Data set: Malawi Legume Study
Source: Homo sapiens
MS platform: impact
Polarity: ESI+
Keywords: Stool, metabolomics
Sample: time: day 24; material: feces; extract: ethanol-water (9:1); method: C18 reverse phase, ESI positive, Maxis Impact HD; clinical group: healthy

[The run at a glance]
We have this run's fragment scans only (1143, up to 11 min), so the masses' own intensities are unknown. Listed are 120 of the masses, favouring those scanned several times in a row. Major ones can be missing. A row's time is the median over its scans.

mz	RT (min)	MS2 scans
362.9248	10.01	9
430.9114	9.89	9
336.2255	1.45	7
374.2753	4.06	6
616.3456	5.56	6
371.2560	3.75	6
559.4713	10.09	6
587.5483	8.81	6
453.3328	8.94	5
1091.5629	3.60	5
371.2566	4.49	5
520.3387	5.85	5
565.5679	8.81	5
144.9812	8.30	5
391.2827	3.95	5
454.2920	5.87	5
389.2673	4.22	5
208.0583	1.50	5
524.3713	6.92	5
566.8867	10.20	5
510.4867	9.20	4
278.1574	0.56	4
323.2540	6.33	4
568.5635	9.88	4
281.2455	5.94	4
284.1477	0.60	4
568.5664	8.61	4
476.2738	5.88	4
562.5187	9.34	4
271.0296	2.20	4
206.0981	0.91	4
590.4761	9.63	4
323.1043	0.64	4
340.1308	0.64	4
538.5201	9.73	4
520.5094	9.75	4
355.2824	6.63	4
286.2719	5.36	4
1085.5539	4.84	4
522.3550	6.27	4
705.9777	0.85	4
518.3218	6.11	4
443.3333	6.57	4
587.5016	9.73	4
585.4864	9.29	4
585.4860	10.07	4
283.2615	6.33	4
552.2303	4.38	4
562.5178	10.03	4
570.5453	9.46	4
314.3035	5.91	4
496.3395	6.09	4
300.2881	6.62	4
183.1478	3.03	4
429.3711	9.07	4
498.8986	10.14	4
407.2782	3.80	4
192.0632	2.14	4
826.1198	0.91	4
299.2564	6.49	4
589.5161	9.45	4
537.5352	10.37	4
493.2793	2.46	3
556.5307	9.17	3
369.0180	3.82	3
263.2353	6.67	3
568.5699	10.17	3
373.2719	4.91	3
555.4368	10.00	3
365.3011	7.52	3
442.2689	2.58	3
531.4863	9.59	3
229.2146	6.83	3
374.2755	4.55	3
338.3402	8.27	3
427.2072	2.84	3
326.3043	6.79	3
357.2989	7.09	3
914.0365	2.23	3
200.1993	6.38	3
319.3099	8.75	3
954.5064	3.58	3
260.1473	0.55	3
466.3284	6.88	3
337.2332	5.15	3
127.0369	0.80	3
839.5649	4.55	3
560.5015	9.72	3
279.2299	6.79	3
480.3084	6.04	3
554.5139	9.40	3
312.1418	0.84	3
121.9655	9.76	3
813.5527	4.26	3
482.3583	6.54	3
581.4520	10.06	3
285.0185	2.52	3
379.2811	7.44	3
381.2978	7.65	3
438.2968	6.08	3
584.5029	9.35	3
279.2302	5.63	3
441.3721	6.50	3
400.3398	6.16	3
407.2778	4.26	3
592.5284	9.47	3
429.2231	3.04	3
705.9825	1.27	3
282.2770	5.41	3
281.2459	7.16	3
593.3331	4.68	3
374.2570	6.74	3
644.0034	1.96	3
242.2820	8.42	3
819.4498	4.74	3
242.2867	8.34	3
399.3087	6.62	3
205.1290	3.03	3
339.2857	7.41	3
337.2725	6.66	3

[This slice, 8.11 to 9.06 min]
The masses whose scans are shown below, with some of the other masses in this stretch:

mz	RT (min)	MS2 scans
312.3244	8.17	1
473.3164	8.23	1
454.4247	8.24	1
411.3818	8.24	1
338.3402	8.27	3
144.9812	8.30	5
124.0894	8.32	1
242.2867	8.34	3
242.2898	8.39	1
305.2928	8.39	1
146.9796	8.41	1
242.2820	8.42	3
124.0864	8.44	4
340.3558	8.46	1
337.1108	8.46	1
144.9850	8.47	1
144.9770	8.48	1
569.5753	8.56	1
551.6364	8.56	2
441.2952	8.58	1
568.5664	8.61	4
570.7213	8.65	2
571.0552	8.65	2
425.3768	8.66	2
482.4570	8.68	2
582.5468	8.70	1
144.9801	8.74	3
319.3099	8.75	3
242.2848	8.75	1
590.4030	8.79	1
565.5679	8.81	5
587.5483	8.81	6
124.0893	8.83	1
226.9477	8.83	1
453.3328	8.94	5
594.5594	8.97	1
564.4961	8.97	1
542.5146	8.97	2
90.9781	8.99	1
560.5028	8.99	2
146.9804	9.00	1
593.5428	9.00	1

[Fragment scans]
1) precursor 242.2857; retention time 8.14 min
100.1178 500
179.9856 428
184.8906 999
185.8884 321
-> The ion is C16H36N+. This scan alone may not settle the call.

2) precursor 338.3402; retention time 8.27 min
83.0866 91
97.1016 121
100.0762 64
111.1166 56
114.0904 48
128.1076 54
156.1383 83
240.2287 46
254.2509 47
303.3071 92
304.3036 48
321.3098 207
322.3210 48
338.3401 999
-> The ion is C22H44NO+. (p = 0.95).
Assigned peaks: 83.0866 C6H11+; 97.1016 C7H13+; 100.0762 C5H10NO+; 111.1166 C8H15+; 114.0904 C6H12NO+; 128.1076 C7H14NO+; 156.1383 C9H18NO+; 254.2509 C16H32NO+ (loss of C6H12); 303.3071 C22H39+ (loss of H2O + NH3); 304.3036 C21H38N+; 338.3401 C22H44NO+ (precursor)

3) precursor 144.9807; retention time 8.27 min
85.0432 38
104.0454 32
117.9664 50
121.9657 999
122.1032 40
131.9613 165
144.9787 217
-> Best ion formula, uncertain: C5H2N2NaS+. This scan alone may not settle the call. Some main peaks are unassigned, so the spectrum may be mixed.

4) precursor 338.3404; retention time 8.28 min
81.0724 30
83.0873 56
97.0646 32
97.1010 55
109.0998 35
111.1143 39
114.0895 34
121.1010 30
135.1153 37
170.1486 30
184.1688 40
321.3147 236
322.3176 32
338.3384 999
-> A weak lead: FA 22:1 amide, C22H43NO, [M+H]+. (p = 0.58).
Assigned peaks: 83.0873 C6H11+; 97.0646 C6H9O+; 97.1010 C7H13+; 109.0998 C8H13+; 114.0895 C6H12NO+; 121.1010 C9H13+; 135.1153 C10H15+; 184.1688 C11H22NO+; 321.3147 C22H41O+ (loss of NH3); 338.3384 C22H44NO+ (precursor)

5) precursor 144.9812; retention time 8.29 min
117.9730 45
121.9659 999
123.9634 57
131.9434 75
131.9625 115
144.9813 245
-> Likely inorganic or metal-containing ion. (p = 0.80)

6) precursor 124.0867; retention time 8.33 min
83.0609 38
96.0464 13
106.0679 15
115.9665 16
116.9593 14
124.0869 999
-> Best ion formula, uncertain: C6H10N3+.

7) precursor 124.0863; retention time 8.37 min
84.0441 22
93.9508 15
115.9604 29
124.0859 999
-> Best ion formula, uncertain: C6H10N3+.

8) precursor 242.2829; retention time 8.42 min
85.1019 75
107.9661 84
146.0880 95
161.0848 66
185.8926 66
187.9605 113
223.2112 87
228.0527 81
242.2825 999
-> Best ion formula, uncertain: C16H36N+.

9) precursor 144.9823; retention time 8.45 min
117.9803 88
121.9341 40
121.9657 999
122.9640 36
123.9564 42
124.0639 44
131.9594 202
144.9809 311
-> Best ion formula, uncertain: C2H7ClO3P+. This scan alone may not settle the call. Some main peaks are unassigned, so the spectrum may be mixed.

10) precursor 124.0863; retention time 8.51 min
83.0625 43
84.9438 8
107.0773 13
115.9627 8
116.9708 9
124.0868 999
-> The ion is C6H10N3+. This scan alone may not settle the call.

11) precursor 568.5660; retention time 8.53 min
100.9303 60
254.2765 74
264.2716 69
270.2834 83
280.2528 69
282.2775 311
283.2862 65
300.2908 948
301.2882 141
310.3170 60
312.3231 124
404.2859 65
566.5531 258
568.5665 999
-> Best ion formula, uncertain: C36H74NO3+. (p = 0.80).
Assigned peaks: 264.2716 C18H34N+; 282.2775 C18H36NO+; 300.2908 C18H38NO2+; 301.2882 C22H37+; 312.3231 C20H42NO+; 568.5665 C36H74NO3+ (precursor)

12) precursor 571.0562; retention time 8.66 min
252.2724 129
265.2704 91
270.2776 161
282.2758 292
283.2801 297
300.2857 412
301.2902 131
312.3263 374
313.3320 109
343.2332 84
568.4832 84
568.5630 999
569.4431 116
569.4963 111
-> No formula scored well. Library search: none.

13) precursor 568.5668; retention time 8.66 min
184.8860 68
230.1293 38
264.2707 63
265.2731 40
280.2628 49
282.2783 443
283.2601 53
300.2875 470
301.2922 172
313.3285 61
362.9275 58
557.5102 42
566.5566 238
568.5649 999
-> Best ion formula, uncertain: C36H74NO3+. (p = 0.77).
Assigned peaks: 264.2707 C18H34N+; 280.2628 C18H34NO+; 282.2783 C18H36NO+; 283.2601 C18H35O2+; 300.2875 C18H38NO2+; 568.5649 C36H74NO3+ (precursor)

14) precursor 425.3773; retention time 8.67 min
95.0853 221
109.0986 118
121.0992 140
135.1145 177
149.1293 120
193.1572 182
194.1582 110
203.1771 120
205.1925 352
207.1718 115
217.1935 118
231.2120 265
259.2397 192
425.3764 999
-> The ion is C30H49O+. (p = 0.97).
Assigned peaks: 95.0853 C7H11+; 193.1572 C13H21O+; 217.1935 C16H25+; 231.2120 C17H27+; 259.2397 C19H31+; 425.3764 C30H49O+ (precursor)

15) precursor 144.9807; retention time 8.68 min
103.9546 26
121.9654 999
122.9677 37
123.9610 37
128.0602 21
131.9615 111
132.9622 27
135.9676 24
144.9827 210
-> Likely inorganic or metal-containing ion. (p = 0.80)

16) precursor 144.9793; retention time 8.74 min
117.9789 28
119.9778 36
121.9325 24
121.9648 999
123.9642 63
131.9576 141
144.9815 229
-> Likely inorganic or metal-containing ion. This scan alone may not settle the call. (p = 0.71)

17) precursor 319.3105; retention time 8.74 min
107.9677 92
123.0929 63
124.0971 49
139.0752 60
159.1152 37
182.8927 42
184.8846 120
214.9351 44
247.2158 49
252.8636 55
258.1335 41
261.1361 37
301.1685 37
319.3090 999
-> Best ion formula, uncertain: C21H39N2+. This scan alone may not settle the call.

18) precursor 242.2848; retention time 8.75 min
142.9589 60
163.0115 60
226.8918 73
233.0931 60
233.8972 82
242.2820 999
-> Best ion formula, uncertain: C16H36N+.

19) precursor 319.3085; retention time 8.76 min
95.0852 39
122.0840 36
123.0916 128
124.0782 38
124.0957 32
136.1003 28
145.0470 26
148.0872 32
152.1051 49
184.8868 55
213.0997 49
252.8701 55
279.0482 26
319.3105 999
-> Best ion formula, uncertain: C21H39N2+. This scan alone may not settle the call.

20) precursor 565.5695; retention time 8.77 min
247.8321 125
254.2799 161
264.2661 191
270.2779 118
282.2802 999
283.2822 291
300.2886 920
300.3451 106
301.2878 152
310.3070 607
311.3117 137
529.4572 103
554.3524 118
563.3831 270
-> Tentatively N-[2-(hexadecanoylamino)ethyl]octadecanamide, CCCCCCCCCCCCCCCCCC(=O)NCCNC(=O)CCCCCCCCCCCCCCC or a related isomer (C36H72N2O2, [M+H]+). This scan alone may not settle the call. (p = 0.67).
Assigned peaks: 264.2661 C18H34N+; 270.2779 C17H36NO+; 282.2802 C18H36NO+; 300.2886 C18H38NO2+; 310.3070 C20H40NO+

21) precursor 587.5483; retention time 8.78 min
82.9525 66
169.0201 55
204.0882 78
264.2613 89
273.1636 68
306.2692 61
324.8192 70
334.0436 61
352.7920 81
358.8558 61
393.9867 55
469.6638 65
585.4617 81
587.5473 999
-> Comes out with scan 20, and the two masses fit one molecule, C36H72N2O2, as [M+H]+ there and [M+Na]+ here. That would make the ion C36H72N2NaO2+.

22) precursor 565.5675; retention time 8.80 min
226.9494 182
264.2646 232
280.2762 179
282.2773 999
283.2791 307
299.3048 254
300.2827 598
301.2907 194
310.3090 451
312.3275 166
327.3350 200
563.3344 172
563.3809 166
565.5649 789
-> Best ion formula, uncertain: C36H73N2O2+. This scan alone may not settle the call. (p = 0.72).
Assigned peaks: 282.2773 C18H36NO+; 299.3048 C18H39N2O+; 301.2907 C22H37+; 310.3090 C20H40NO+; 312.3275 C20H42NO+; 327.3350 C20H43N2O+; 565.5649 C36H73N2O2+ (precursor)
Possible structures for C36H72N2O2 [M+H]+ (probability): 0.19 N-[2-(hexadecanoylamino)ethyl]octadecanamide, CCCCCCCCCCCCCCCCCC(=O)NCCNC(=O)CCCCCCCCCCCCCCC; 0.10 N-[4-(hexadecanoylamino)butyl]hexadecanamide, CCCCCCCCCCCCCCCC(=O)NCCCCNC(=O)CCCCCCCCCCCCCCC; 0.71 not listed

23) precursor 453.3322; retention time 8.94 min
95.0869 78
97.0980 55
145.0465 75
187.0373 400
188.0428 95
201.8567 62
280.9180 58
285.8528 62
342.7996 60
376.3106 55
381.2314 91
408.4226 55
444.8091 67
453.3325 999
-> Best ion formula, uncertain: C30H45O3+. This scan alone may not settle the call.

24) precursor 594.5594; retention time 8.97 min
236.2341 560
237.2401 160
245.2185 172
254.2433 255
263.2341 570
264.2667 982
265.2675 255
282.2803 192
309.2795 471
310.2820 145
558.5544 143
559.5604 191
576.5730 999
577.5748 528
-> No formula scored well. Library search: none.

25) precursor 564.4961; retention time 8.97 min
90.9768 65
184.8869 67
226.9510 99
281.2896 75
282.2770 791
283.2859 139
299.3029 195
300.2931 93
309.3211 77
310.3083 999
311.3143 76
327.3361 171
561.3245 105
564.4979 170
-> A weak lead: Cer 33:0;O3, C33H67NO4, [M+Na]+. Another ion of the same compound would help confirm this. (p = 0.68).
Assigned peaks: 282.2770 C18H36NO+; 300.2931 C18H38NO2+; 310.3083 C20H40NO+; 564.4979 C33H67NNaO4+ (precursor)

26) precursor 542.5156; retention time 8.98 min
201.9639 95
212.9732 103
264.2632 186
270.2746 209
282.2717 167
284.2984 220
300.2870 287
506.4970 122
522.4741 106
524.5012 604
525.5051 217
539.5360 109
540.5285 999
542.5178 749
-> Elutes with scan 25, and the two masses fit one molecule, C33H67NO4, as [M+Na]+ there and [M+H]+ here. That would make the ion C33H68NO4+.

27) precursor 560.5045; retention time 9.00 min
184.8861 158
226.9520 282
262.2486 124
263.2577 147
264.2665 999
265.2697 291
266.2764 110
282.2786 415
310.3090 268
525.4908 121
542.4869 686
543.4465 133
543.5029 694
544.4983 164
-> C36H66NO3+; most likely C36H65NO3 as [M+H]+. No structure assigned. This scan alone may not settle the call. (p = 0.82).
Assigned peaks: 264.2665 C18H34N+; 282.2786 C18H36NO+; 310.3090 C20H40NO+

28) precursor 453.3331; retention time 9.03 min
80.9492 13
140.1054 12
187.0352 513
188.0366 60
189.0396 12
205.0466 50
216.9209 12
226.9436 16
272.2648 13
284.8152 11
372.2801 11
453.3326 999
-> Best ion formula, uncertain: C30H45O3+. This scan alone may not settle the call.

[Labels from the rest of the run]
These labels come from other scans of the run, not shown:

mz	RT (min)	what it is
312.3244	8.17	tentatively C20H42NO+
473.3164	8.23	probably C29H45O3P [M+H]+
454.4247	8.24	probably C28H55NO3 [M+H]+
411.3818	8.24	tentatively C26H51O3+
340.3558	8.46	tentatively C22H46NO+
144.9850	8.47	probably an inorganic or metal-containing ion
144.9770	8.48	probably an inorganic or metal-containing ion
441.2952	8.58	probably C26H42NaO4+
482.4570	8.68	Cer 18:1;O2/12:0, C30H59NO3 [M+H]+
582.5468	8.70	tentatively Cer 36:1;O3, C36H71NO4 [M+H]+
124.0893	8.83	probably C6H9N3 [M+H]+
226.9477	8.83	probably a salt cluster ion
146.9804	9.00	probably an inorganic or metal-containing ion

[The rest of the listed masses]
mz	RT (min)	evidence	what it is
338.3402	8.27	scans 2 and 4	tentatively FA 22:1 amide, C22H43NO [M+H]+, usually a lab contaminant
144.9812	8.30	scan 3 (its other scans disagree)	tentatively C5H2N2NaS+ (the spectrum may be mixed)
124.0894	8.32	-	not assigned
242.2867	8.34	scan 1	probably C16H36N+
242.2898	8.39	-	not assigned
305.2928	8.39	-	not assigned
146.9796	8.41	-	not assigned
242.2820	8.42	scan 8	tentatively C16H36N+
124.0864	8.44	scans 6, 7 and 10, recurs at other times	tentatively C6H10N3+ (perhaps background, or a peak's tail)
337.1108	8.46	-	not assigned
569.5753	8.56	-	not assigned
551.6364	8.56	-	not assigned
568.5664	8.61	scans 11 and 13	tentatively C36H74NO3+
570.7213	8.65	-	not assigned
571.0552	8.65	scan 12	not assigned
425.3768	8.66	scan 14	C30H49O+
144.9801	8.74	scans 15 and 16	probably an inorganic or metal-containing ion
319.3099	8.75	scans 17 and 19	tentatively C21H39N2+
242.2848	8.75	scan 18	tentatively C16H36N+
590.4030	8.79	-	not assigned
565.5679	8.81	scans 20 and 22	tentatively N-[2-(hexadecanoylamino)ethyl]octadecanamide or an isomer, C36H72N2O2 [M+H]+, usually a lab contaminant
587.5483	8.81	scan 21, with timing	probably [M+Na]+ of the molecule that gives 565.5679 (tentatively N-[2-(hexadecanoylamino)ethyl]octadecanamide or an isomer), usually a lab contaminant
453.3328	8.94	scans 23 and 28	tentatively C30H45O3+
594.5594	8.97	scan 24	not assigned
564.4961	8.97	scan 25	tentatively Cer 33:0;O3, C33H67NO4 [M+Na]+
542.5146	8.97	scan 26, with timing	probably [M+H]+ of the molecule that gives 564.4961 (tentatively Cer 33:0;O3)
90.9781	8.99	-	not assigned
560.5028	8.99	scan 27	probably C36H65NO3 [M+H]+
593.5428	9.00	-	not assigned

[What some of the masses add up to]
- At 8.81 min, 2 masses probably come from one molecule, tentatively N-[2-(hexadecanoylamino)ethyl]octadecanamide or an isomer (C36H72N2O2), usually a lab contaminant: 565.5679 [M+H]+ and 587.5483 [M+Na]+.
- At 8.97 min, 2 masses probably come from one molecule, tentatively Cer 33:0;O3 (C33H67NO4): 564.4961 [M+Na]+ and 542.5146 [M+H]+.